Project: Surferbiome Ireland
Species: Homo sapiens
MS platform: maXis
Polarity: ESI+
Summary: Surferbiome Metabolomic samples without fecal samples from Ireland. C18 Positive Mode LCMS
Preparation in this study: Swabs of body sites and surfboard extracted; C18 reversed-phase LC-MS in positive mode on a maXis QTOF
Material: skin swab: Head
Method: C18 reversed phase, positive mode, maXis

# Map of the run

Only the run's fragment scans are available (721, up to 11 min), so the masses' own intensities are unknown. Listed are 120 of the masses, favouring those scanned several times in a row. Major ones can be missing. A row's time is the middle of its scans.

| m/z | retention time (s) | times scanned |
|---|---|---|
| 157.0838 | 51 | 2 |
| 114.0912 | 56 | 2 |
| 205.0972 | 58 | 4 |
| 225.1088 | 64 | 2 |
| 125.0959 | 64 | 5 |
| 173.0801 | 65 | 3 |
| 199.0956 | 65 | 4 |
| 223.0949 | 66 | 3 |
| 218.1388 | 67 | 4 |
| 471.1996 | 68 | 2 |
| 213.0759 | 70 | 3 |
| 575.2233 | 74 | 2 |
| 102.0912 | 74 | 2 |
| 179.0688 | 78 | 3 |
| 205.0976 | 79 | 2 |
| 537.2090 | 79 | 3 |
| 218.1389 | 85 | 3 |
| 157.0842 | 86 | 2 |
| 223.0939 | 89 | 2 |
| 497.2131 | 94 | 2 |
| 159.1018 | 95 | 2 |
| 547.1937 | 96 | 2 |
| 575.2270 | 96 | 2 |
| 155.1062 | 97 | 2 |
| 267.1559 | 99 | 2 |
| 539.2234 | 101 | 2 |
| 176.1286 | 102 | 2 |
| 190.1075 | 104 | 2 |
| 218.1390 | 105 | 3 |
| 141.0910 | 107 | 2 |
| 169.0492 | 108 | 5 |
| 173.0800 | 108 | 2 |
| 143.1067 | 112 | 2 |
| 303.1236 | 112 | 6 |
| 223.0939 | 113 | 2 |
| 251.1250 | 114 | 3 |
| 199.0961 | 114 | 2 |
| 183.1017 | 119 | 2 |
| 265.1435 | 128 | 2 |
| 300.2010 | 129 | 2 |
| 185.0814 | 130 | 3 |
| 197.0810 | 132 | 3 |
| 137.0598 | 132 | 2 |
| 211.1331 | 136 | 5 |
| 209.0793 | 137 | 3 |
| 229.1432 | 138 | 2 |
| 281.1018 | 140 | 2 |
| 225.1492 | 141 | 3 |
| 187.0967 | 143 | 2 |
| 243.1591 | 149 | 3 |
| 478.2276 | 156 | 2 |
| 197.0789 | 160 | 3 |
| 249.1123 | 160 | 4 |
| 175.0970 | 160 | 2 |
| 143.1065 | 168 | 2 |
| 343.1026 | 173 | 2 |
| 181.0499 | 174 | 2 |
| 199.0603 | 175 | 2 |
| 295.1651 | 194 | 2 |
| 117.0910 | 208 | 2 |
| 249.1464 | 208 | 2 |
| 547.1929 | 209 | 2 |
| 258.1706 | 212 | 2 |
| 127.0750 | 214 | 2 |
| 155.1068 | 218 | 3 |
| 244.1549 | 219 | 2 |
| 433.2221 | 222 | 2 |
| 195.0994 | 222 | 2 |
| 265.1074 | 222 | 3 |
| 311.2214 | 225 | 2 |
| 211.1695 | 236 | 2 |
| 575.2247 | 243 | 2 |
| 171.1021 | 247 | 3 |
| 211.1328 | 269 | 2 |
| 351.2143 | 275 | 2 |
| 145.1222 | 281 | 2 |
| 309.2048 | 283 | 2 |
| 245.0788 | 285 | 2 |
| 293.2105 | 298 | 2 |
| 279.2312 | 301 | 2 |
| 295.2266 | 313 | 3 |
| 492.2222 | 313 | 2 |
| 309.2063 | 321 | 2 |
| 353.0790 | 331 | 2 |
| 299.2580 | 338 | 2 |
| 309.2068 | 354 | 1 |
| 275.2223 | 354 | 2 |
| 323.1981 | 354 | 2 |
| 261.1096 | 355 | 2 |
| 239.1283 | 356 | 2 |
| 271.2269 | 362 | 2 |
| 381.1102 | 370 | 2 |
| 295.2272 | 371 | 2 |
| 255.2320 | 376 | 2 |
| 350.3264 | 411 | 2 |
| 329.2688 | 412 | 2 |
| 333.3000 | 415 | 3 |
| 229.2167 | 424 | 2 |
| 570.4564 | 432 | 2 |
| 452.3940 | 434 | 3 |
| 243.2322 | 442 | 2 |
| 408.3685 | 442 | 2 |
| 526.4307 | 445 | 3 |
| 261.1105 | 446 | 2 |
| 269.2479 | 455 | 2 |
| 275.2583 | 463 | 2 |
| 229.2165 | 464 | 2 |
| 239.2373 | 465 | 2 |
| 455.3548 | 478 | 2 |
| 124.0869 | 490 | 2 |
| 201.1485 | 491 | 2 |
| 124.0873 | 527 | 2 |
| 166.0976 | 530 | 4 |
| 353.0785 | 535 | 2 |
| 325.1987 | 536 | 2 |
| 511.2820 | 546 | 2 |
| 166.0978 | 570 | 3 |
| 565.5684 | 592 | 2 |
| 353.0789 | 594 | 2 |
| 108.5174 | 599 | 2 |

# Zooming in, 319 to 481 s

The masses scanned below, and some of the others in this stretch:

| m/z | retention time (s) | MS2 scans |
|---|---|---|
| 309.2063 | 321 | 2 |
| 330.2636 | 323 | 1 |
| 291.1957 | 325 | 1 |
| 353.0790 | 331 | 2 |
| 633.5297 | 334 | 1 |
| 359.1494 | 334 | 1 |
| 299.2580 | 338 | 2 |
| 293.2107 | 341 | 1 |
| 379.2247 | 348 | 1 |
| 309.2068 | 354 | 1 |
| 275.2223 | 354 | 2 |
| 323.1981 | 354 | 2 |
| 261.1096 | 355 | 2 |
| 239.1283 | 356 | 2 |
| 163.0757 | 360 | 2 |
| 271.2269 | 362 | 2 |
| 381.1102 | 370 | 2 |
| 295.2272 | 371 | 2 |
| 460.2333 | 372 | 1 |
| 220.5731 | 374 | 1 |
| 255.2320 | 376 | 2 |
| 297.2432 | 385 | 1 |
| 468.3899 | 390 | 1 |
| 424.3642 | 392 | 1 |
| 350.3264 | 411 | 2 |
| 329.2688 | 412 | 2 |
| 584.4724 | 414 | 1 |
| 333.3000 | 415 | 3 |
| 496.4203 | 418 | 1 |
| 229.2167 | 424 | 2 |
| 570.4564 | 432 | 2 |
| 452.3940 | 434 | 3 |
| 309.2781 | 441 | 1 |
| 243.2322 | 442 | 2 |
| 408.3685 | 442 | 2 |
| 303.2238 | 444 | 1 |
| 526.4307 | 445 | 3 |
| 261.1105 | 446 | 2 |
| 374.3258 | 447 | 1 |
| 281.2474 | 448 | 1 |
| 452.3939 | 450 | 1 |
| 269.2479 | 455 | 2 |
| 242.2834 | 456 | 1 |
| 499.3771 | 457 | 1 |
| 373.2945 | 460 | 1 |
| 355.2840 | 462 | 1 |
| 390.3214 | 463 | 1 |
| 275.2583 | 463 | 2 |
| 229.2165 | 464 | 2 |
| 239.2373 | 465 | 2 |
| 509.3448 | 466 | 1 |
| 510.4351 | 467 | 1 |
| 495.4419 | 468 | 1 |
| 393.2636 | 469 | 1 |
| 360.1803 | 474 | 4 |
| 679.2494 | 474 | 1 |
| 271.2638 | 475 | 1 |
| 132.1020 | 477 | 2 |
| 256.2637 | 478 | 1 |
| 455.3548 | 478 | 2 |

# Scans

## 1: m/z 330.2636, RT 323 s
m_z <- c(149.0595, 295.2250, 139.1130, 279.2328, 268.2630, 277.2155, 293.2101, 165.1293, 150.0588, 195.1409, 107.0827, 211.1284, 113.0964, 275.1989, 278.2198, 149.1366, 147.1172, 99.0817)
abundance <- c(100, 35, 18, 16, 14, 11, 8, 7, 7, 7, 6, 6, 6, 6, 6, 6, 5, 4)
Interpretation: Tentative composition C18H36NO4+. (p = 0.81).
Peak assignments:
113.0964 = C7H13O+
147.1172 = C11H15+
149.0595 = C9H9O2+
268.2630 = C17H34NO+ (CH2O3 lost)
277.2155 = C18H29O2+ (2 H2O + NH3 lost)
295.2250 = C18H31O3+ (H2O + NH3 lost)

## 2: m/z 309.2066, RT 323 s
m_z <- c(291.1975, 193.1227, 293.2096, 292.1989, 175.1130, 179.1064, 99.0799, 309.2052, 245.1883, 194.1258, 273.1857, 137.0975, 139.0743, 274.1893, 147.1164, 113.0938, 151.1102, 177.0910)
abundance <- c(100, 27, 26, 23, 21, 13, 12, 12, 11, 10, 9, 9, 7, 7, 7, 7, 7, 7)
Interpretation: The ion is C18H29O4+. A better scan would help confirm this.

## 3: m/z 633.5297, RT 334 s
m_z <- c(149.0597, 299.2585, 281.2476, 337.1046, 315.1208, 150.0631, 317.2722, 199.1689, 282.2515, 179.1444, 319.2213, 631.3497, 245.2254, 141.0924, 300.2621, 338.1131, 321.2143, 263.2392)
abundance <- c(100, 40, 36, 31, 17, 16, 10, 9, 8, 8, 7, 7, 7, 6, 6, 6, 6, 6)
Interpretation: Tentative composition C36H73O8+. (p = 0.67).
Peak assignments:
149.0597 = C9H9O2+
199.1689 = C12H23O2+
245.2254 = C18H29+
281.2476 = C18H33O2+
299.2585 = C18H35O3+

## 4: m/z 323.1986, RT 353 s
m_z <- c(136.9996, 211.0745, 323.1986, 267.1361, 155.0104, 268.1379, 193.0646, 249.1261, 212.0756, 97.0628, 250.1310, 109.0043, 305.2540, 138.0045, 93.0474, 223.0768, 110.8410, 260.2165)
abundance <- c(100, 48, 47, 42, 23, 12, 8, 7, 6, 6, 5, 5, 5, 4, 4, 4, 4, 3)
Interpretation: [M+H]+ of C15H31O5P; best candidate, uncertain: butyl 3-dibutoxyphosphorylpropanoate, CCCCOC(=O)CCP(=O)(OCCCC)OCCCC. A better scan would help confirm this. (p = 0.68).
Peak assignments:
109.0043 = C2H6O3P+
136.9996 = C3H6O4P+
155.0104 = C3H8O5P+
249.1261 = C11H22O4P+ (C4H10O lost)
267.1361 = C11H24O5P+ (C4H8 lost)
323.1986 = C15H32O5P+ precursor
Possible structures for C15H31O5P [M+H]+ (probability):
butyl 3-dibutoxyphosphorylpropanoate, CCCCOC(=O)CCP(=O)(OCCCC)OCCCC (0.68)
not listed (0.32)

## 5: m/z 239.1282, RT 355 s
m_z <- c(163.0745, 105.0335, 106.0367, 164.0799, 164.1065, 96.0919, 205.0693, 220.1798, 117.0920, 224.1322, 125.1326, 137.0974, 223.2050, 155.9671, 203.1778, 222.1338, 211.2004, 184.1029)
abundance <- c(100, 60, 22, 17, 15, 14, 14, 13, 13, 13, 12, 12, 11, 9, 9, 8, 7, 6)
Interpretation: Ion C13H19O4+, likely [M+H]+ of C13H18O4; structure open. (p = 0.93). Likely class: Benzene and substituted derivatives. A better scan would help confirm this.
Peak assignments:
105.0335 = C7H5O+
117.0920 = C6H13O2+
125.1326 = C9H17+
163.0745 = C10H11O2+ (C3H8O2 lost)
Possible structures for C13H18O4 [M+H]+ (probability):
1-(2-hydroxypropoxy)propan-2-yl benzoate, CC(O)COCC(C)OC(=O)c1ccccc1 (0.17)
1-(1-hydroxypropan-2-yloxy)propan-2-yl benzoate, CC(CO)OCC(C)OC(=O)c1ccccc1 (0.08)
2-(2-hydroxypropoxy)propyl benzoate, CC(O)COC(C)COC(=O)c1ccccc1 (0.08)
3-(3-hydroxypropoxy)propyl benzoate, O=C(OCCCOCCCO)c1ccccc1 (0.05)
2-(1-hydroxypropan-2-yloxy)propyl benzoate, CC(CO)OC(C)COC(=O)c1ccccc1 (0.04)
not listed (0.58)

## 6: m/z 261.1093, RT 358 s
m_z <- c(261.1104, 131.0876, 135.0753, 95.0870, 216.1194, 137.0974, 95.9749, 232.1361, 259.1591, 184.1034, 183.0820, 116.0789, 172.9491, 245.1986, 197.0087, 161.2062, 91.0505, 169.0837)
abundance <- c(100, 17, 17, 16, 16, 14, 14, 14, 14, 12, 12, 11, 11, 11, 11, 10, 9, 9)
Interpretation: Elutes with scan 5, and the two masses fit one molecule, C13H18O4, as [M+H]+ there and [M+Na]+ here. The ion is then C13H18NaO4+.

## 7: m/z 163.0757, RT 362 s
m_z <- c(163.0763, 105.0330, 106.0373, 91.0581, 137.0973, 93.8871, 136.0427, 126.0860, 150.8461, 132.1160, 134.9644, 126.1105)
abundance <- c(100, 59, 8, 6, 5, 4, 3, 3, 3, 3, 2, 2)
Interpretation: Ion C10H11O2+, likely [M+H]+ of C10H10O2; structure open. (p = 0.88).
Peak assignments:
105.0330 = C7H5O+ (C3H6O lost)
163.0763 = C10H11O2+ precursor
Possible structures for C10H10O2 [M+H]+ (probability):
Benzoylacetone, CC(=O)CC(=O)c1ccccc1 (0.29)
3-methyl-2,4-benzodioxepine, CC1OC=c2ccccc2=CO1 (0.16)
6-(furan-2-yl)hex-5-yn-2-one, CC(=O)CCC#Cc1ccco1 (0.14)
Allyl benzoate, C=CCOC(=O)c1ccccc1 (0.12)
not listed (0.29)

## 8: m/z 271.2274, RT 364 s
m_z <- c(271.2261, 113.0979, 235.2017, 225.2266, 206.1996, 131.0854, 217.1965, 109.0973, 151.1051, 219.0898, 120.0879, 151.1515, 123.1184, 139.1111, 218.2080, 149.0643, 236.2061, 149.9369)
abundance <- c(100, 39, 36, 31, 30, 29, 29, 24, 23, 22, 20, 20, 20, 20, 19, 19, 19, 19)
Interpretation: Tentative composition C16H31O3+. Some main peaks are unassigned, so the spectrum may be mixed.

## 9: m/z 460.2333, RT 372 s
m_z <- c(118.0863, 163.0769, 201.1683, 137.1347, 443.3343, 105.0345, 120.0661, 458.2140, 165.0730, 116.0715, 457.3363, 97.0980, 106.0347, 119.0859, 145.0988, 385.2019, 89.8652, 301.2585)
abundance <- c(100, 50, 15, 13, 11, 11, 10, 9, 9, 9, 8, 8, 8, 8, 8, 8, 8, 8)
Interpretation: Fragments with one fitting formula: 120.0661 C4H10NO3+, 119.0859 C9H11+, 118.0863 C5H12NO2+, 116.0715 C5H10NO2+.

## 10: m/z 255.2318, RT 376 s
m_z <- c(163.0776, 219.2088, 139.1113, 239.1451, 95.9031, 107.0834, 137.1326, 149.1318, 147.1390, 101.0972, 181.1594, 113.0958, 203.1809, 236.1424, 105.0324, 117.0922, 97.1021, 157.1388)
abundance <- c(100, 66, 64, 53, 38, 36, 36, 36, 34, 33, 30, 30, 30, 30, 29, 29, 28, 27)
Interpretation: Tentative composition C16H31O2+. Some main peaks are unassigned, so the spectrum may be mixed.

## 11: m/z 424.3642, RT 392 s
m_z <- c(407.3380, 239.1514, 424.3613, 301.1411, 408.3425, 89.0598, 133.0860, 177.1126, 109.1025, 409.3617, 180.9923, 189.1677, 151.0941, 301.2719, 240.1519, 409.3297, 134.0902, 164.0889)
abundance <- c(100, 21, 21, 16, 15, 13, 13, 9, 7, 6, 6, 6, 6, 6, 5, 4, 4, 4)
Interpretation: [M+NH4]+ of C22H46O6; probably Laureth-5, CCCCCCCCCCCCOCCOCCOCCOCCOCCO or a near isomer. (p = 0.83).
Peak assignments:
407.3380 = C22H47O6+ (NH3 lost)
424.3613 = C22H50NO6+ precursor

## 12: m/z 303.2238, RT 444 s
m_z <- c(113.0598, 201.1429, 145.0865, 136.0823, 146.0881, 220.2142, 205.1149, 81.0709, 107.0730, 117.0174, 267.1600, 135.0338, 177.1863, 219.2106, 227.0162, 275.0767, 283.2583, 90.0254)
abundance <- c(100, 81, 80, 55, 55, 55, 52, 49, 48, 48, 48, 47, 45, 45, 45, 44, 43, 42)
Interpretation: Fragments with one fitting formula: 81.0709 C6H9+.

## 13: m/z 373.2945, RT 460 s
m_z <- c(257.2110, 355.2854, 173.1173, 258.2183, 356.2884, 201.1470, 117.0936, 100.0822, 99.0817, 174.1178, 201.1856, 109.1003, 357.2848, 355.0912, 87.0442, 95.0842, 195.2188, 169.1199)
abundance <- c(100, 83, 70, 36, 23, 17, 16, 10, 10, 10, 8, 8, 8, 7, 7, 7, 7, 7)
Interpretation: Ion C21H41O5+, likely [M+H]+ of C21H40O5; structure open. (p = 1.00).
Peak assignments:
87.0442 = C4H7O2+
109.1003 = C8H13+
173.1173 = C9H17O3+
201.1856 = C12H25O2+
257.2110 = C15H29O3+
355.2854 = C21H39O4+ (H2O lost)

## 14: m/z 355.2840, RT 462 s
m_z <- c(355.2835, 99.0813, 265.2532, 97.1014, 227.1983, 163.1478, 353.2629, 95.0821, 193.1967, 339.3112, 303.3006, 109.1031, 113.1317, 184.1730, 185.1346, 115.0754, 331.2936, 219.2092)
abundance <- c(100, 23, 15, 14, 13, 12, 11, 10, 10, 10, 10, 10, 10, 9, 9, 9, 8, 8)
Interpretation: Tentative composition C21H39O4+.

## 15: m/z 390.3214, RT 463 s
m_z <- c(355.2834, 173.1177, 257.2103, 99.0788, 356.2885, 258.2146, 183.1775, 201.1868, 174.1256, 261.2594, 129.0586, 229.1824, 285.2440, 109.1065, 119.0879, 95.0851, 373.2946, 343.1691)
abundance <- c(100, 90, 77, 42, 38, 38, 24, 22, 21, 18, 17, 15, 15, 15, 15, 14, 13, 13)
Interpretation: Appears at about the same time as scan 13, and the two masses fit one molecule, C21H40O5, as [M+H]+ there and [M+NH4]+ here. The ion is then C21H44NO5+.

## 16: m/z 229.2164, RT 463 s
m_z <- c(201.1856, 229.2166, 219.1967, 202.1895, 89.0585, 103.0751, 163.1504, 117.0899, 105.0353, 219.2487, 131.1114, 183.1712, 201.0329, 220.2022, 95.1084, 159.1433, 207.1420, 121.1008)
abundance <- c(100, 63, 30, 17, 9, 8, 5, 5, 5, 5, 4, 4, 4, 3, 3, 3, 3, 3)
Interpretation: Ion C14H29O2+, likely [M+H]+ of C14H28O2; structure open. (p = 0.92). Likely class: Fatty Acyls. A better scan would help confirm this.
Peak assignments:
103.0751 = C5H11O2+
201.1856 = C12H25O2+ (C2H4 lost)
229.2166 = C14H29O2+ precursor
Possible structures for C14H28O2 [M+H]+ (probability):
Ethyl dodecanoate, CCCCCCCCCCCC(=O)OCC (0.41)
not listed (0.59)

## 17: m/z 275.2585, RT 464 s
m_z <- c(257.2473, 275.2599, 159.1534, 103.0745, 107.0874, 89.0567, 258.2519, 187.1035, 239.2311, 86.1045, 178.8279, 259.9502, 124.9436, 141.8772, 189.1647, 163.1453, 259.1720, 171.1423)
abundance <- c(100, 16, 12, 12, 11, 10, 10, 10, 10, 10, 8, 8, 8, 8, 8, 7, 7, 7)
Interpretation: Tentative composition C16H35O3+. (p = 0.81).
Peak assignments:
103.0745 = C5H11O2+
257.2473 = C16H33O2+ (H2O lost)
275.2599 = C16H35O3+ precursor

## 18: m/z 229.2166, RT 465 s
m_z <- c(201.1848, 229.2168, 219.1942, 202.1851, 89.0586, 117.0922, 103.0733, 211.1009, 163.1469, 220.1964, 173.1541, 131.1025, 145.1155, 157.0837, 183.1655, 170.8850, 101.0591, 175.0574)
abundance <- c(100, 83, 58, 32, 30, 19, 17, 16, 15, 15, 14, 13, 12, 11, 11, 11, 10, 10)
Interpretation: Ion C14H29O2+, likely [M+H]+ of C14H28O2; structure open.

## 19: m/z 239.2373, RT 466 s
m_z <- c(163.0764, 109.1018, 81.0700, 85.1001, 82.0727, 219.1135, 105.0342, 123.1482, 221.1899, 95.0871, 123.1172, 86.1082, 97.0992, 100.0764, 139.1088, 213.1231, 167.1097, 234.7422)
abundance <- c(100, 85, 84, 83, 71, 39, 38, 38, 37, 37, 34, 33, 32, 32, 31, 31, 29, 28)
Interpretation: Tentative composition C16H31O+. Some main peaks are unassigned, so the spectrum may be mixed.

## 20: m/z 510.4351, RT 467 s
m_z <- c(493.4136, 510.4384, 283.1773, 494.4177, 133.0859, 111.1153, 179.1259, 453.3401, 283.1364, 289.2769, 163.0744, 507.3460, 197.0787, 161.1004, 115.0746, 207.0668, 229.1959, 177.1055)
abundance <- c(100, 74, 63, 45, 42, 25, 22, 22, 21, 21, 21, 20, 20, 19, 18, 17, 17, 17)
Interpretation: Unassigned.

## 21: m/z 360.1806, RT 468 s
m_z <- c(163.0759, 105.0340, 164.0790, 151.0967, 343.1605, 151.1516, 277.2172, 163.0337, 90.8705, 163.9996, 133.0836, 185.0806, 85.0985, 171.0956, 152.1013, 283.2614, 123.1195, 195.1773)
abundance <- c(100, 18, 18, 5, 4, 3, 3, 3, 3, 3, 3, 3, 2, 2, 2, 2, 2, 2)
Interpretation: The ion is C20H26NO5+. A better scan would help confirm this. (p = 0.96).
Peak assignments:
105.0340 = C7H5O+
151.0967 = C6H15O4+
163.0759 = C10H11O2+

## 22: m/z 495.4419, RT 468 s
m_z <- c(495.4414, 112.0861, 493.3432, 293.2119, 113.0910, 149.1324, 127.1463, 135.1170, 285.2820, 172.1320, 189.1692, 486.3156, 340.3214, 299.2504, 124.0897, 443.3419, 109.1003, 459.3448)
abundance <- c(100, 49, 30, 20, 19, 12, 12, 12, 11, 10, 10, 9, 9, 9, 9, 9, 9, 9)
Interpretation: Fragments with one fitting formula: 149.1324 C11H17+, 135.1170 C10H15+, 109.1003 C8H13+.

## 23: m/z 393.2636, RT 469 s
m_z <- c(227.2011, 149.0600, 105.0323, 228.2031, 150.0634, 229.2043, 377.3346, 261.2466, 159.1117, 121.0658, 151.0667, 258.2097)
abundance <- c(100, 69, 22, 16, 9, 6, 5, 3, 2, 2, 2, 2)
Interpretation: Tentative composition C23H37O5+. A better scan would help confirm this. (p = 0.90).
Peak assignments:
149.0600 = C9H9O2+
227.2011 = C14H27O2+

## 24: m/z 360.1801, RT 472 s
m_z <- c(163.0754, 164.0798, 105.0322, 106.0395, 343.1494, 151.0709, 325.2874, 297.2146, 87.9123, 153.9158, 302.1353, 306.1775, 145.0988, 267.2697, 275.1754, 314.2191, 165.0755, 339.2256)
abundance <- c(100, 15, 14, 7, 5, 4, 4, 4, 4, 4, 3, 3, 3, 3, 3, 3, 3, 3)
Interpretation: [M+NH4]+ of C20H22O5; probably Di(propylene glycol) dibenzoate, CC(COCC(C)OC(=O)c1ccccc1)OC(=O)c1ccccc1 or a near isomer. (p = 0.79). Likely class: Benzene and substituted derivatives. A better scan would help confirm this.
Peak assignments:
163.0754 = C10H11O2+
Possible structures for C20H22O5 [M+NH4]+ (probability):
Di(propylene glycol) dibenzoate, CC(COCC(C)OC(=O)c1ccccc1)OC(=O)c1ccccc1 (0.46)
2-(2-benzoyloxypropoxy)propyl benzoate, CC(COC(=O)c1ccccc1)OCC(C)OC(=O)c1ccccc1 (0.19)
2-(1-benzoyloxypropan-2-yloxy)propyl benzoate, CC(COC(=O)c1ccccc1)OC(C)COC(=O)c1ccccc1 (0.09)
3-(3-benzoyloxypropoxy)propyl benzoate, O=C(OCCCOCCCOC(=O)c1ccccc1)c1ccccc1 (0.08)
not listed (0.18)

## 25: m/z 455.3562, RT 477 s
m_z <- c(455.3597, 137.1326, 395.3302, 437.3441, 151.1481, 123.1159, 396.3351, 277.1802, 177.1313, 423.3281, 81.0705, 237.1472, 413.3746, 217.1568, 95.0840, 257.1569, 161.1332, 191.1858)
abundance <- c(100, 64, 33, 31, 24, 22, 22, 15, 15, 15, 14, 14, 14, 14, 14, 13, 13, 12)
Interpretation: Neutral losses: H2O to 437.3441, CH4O to 423.3281. Fragments with one fitting formula: 161.1332 C12H17+, 151.1481 C11H19+, 137.1326 C10H17+, 81.0705 C6H9+.

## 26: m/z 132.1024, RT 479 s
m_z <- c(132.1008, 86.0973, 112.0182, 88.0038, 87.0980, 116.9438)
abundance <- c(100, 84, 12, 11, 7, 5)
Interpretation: Ion C6H14NO2+, likely [M+H]+ of C6H13NO2; structure open. A better scan would help confirm this. (p = 0.93).
Peak assignments:
86.0973 = C5H12N+ (CH2O2 lost)
132.1008 = C6H14NO2+ precursor
Possible structures for C6H13NO2 [M+H]+ (probability):
Leucine, CC(C)CC(N)C(=O)O (0.45)
Isoleucine, CCC(C)C(N)C(=O)O (0.09)
not listed (0.46)

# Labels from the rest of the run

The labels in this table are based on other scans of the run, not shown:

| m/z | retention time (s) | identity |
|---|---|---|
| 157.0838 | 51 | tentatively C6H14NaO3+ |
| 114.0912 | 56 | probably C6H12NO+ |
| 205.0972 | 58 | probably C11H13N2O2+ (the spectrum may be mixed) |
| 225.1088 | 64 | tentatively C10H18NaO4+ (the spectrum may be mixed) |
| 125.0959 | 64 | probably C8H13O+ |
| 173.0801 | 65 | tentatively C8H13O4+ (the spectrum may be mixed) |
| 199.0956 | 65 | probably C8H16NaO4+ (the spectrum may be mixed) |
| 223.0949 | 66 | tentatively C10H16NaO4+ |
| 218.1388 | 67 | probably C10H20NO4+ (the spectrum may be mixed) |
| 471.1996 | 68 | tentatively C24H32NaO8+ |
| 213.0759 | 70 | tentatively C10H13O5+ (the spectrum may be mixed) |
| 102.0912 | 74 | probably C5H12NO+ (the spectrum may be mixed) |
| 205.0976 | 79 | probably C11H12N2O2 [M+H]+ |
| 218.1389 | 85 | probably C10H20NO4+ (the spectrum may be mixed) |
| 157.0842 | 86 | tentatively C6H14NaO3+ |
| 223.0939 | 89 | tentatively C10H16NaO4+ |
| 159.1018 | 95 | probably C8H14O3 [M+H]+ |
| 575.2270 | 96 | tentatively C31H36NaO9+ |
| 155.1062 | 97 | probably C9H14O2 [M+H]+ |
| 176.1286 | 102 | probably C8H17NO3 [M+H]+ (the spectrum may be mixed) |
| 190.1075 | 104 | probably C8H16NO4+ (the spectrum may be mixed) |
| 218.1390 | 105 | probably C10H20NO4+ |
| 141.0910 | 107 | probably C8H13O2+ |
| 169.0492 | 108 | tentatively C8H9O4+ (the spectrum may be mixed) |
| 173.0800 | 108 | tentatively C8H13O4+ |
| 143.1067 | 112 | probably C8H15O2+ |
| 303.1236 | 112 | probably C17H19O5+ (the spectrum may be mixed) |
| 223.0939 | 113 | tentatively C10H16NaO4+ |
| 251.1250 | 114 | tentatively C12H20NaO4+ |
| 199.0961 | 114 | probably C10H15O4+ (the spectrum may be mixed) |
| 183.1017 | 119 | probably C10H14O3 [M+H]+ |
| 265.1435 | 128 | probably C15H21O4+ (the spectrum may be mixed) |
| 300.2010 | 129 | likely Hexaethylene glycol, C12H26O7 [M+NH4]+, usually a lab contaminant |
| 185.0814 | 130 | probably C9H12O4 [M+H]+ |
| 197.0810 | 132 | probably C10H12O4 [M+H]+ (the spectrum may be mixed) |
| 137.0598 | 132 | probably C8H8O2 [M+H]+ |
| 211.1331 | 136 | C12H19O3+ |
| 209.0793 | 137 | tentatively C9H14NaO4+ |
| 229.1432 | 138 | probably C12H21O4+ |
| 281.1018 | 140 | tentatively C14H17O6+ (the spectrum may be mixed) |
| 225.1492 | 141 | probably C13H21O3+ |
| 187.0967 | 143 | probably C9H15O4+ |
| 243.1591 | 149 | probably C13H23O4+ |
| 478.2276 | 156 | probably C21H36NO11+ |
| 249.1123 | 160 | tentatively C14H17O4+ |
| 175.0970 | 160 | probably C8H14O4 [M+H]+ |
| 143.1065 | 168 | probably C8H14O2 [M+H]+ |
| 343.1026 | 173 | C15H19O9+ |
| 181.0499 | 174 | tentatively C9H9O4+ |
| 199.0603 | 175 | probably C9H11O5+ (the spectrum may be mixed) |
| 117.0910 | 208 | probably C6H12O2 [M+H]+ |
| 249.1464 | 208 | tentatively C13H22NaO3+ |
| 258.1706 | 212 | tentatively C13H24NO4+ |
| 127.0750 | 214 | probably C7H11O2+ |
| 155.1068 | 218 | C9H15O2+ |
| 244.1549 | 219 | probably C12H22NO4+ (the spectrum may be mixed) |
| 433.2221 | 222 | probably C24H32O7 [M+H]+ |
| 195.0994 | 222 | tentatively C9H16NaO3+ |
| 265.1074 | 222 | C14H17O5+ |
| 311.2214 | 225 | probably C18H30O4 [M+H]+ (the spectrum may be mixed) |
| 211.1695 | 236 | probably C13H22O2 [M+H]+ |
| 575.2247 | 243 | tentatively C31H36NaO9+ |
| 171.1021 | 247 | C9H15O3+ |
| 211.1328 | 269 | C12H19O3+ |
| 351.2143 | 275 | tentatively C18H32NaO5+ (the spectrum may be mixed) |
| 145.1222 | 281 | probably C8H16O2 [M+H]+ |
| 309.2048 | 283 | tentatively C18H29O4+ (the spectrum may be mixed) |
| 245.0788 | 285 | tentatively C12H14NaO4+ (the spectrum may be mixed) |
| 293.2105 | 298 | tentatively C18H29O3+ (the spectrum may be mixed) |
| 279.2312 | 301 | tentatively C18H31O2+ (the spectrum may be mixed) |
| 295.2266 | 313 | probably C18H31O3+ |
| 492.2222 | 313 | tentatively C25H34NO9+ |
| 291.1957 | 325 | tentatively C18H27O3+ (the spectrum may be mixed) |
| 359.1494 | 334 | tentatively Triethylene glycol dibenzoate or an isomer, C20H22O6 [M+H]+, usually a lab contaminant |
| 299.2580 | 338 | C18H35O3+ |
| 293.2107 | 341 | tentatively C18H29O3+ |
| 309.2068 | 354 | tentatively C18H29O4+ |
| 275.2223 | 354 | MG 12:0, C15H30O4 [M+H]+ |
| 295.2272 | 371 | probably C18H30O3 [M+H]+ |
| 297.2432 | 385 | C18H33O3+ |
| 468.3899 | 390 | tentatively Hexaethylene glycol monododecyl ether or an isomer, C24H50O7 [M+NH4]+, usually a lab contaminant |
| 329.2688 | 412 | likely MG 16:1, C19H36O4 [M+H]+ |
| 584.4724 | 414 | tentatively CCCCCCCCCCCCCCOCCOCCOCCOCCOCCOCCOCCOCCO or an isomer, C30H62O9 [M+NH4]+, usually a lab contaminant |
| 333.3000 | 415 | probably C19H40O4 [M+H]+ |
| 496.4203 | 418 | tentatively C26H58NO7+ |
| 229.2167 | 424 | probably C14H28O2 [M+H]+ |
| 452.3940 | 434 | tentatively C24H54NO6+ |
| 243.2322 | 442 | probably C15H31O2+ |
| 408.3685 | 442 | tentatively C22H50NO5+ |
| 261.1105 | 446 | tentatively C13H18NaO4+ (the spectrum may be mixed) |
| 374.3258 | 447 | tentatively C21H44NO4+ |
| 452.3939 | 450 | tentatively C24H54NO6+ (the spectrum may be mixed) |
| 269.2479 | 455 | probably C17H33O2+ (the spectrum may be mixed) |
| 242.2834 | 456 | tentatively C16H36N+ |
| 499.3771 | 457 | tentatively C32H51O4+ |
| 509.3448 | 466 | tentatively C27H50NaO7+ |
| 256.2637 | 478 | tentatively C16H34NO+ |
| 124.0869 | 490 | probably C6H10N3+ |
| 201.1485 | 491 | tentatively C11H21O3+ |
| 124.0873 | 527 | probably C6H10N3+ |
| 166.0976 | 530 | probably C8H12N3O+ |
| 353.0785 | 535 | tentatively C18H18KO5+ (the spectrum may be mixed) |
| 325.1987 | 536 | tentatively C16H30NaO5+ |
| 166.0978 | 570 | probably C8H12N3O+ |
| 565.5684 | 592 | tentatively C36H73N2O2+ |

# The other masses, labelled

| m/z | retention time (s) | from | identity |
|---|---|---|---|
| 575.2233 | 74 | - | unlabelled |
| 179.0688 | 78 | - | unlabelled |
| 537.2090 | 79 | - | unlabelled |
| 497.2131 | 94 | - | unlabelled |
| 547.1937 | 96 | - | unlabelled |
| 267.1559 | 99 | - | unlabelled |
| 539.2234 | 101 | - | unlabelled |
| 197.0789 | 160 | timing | probably [M+Na]+ of the molecule that gives 175.0970 (C8H14O4) |
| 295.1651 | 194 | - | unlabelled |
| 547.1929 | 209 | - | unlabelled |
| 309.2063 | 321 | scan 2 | probably C18H29O4+ |
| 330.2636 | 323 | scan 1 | tentatively C18H36NO4+ |
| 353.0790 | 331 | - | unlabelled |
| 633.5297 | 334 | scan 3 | tentatively C36H73O8+ |
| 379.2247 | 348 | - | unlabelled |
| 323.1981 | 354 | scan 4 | tentatively butyl 3-dibutoxyphosphorylpropanoate, C15H31O5P [M+H]+, usually a lab contaminant |
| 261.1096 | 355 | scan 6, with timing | probably [M+Na]+ of the molecule that gives 239.1283 (C13H18O4) |
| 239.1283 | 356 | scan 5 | probably C13H18O4 [M+H]+ |
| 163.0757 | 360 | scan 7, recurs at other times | probably C10H10O2 [M+H]+ (perhaps background, or a peak's tail) |
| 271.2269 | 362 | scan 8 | tentatively C16H31O3+ (the spectrum may be mixed) |
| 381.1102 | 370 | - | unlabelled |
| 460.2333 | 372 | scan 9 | unlabelled |
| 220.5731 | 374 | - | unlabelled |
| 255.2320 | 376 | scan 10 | tentatively C16H31O2+ (the spectrum may be mixed) |
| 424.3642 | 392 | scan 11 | likely Laureth-5 or an isomer, C22H46O6 [M+NH4]+, usually a lab contaminant |
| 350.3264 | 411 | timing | probably [M+NH4]+ of the molecule that gives 333.3000 (C19H40O4) |
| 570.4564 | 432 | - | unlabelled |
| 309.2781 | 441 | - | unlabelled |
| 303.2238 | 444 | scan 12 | unlabelled |
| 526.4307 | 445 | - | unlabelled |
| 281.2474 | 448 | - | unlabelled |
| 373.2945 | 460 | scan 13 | probably C21H40O5 [M+H]+ |
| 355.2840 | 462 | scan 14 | tentatively C21H39O4+ |
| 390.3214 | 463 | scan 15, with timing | probably [M+NH4]+ of the molecule that gives 373.2945 (C21H40O5) |
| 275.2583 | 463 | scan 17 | tentatively C16H35O3+ |
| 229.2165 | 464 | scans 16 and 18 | probably C14H28O2 [M+H]+ |
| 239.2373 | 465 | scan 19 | tentatively C16H31O+ (the spectrum may be mixed) |
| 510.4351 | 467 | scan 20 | unlabelled |
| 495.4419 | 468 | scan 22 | unlabelled |
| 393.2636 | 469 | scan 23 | tentatively C23H37O5+ |
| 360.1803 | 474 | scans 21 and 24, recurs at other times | likely Di(propylene glycol) dibenzoate or an isomer, C20H22O5 [M+NH4]+, usually a lab contaminant (perhaps background, or a peak's tail) |
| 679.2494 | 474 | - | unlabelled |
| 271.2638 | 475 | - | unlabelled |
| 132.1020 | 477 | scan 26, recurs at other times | probably C6H13NO2 [M+H]+ (perhaps background, or a peak's tail) |
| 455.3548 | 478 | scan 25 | unlabelled |
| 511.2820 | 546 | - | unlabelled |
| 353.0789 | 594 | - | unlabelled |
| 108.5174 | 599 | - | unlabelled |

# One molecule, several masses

- At 160 s, 2 masses probably come from one molecule, C8H14O4: 175.0970 [M+H]+ and 197.0789 [M+Na]+.
- At 356 s, 2 masses probably come from one molecule, C13H18O4: 239.1283 [M+H]+ and 261.1096 [M+Na]+.
- At 415 s, 2 masses probably come from one molecule, C19H40O4: 333.3000 [M+H]+ and 350.3264 [M+NH4]+.
- At 460 s, 2 masses probably come from one molecule, C21H40O5: 373.2945 [M+H]+ and 390.3214 [M+NH4]+.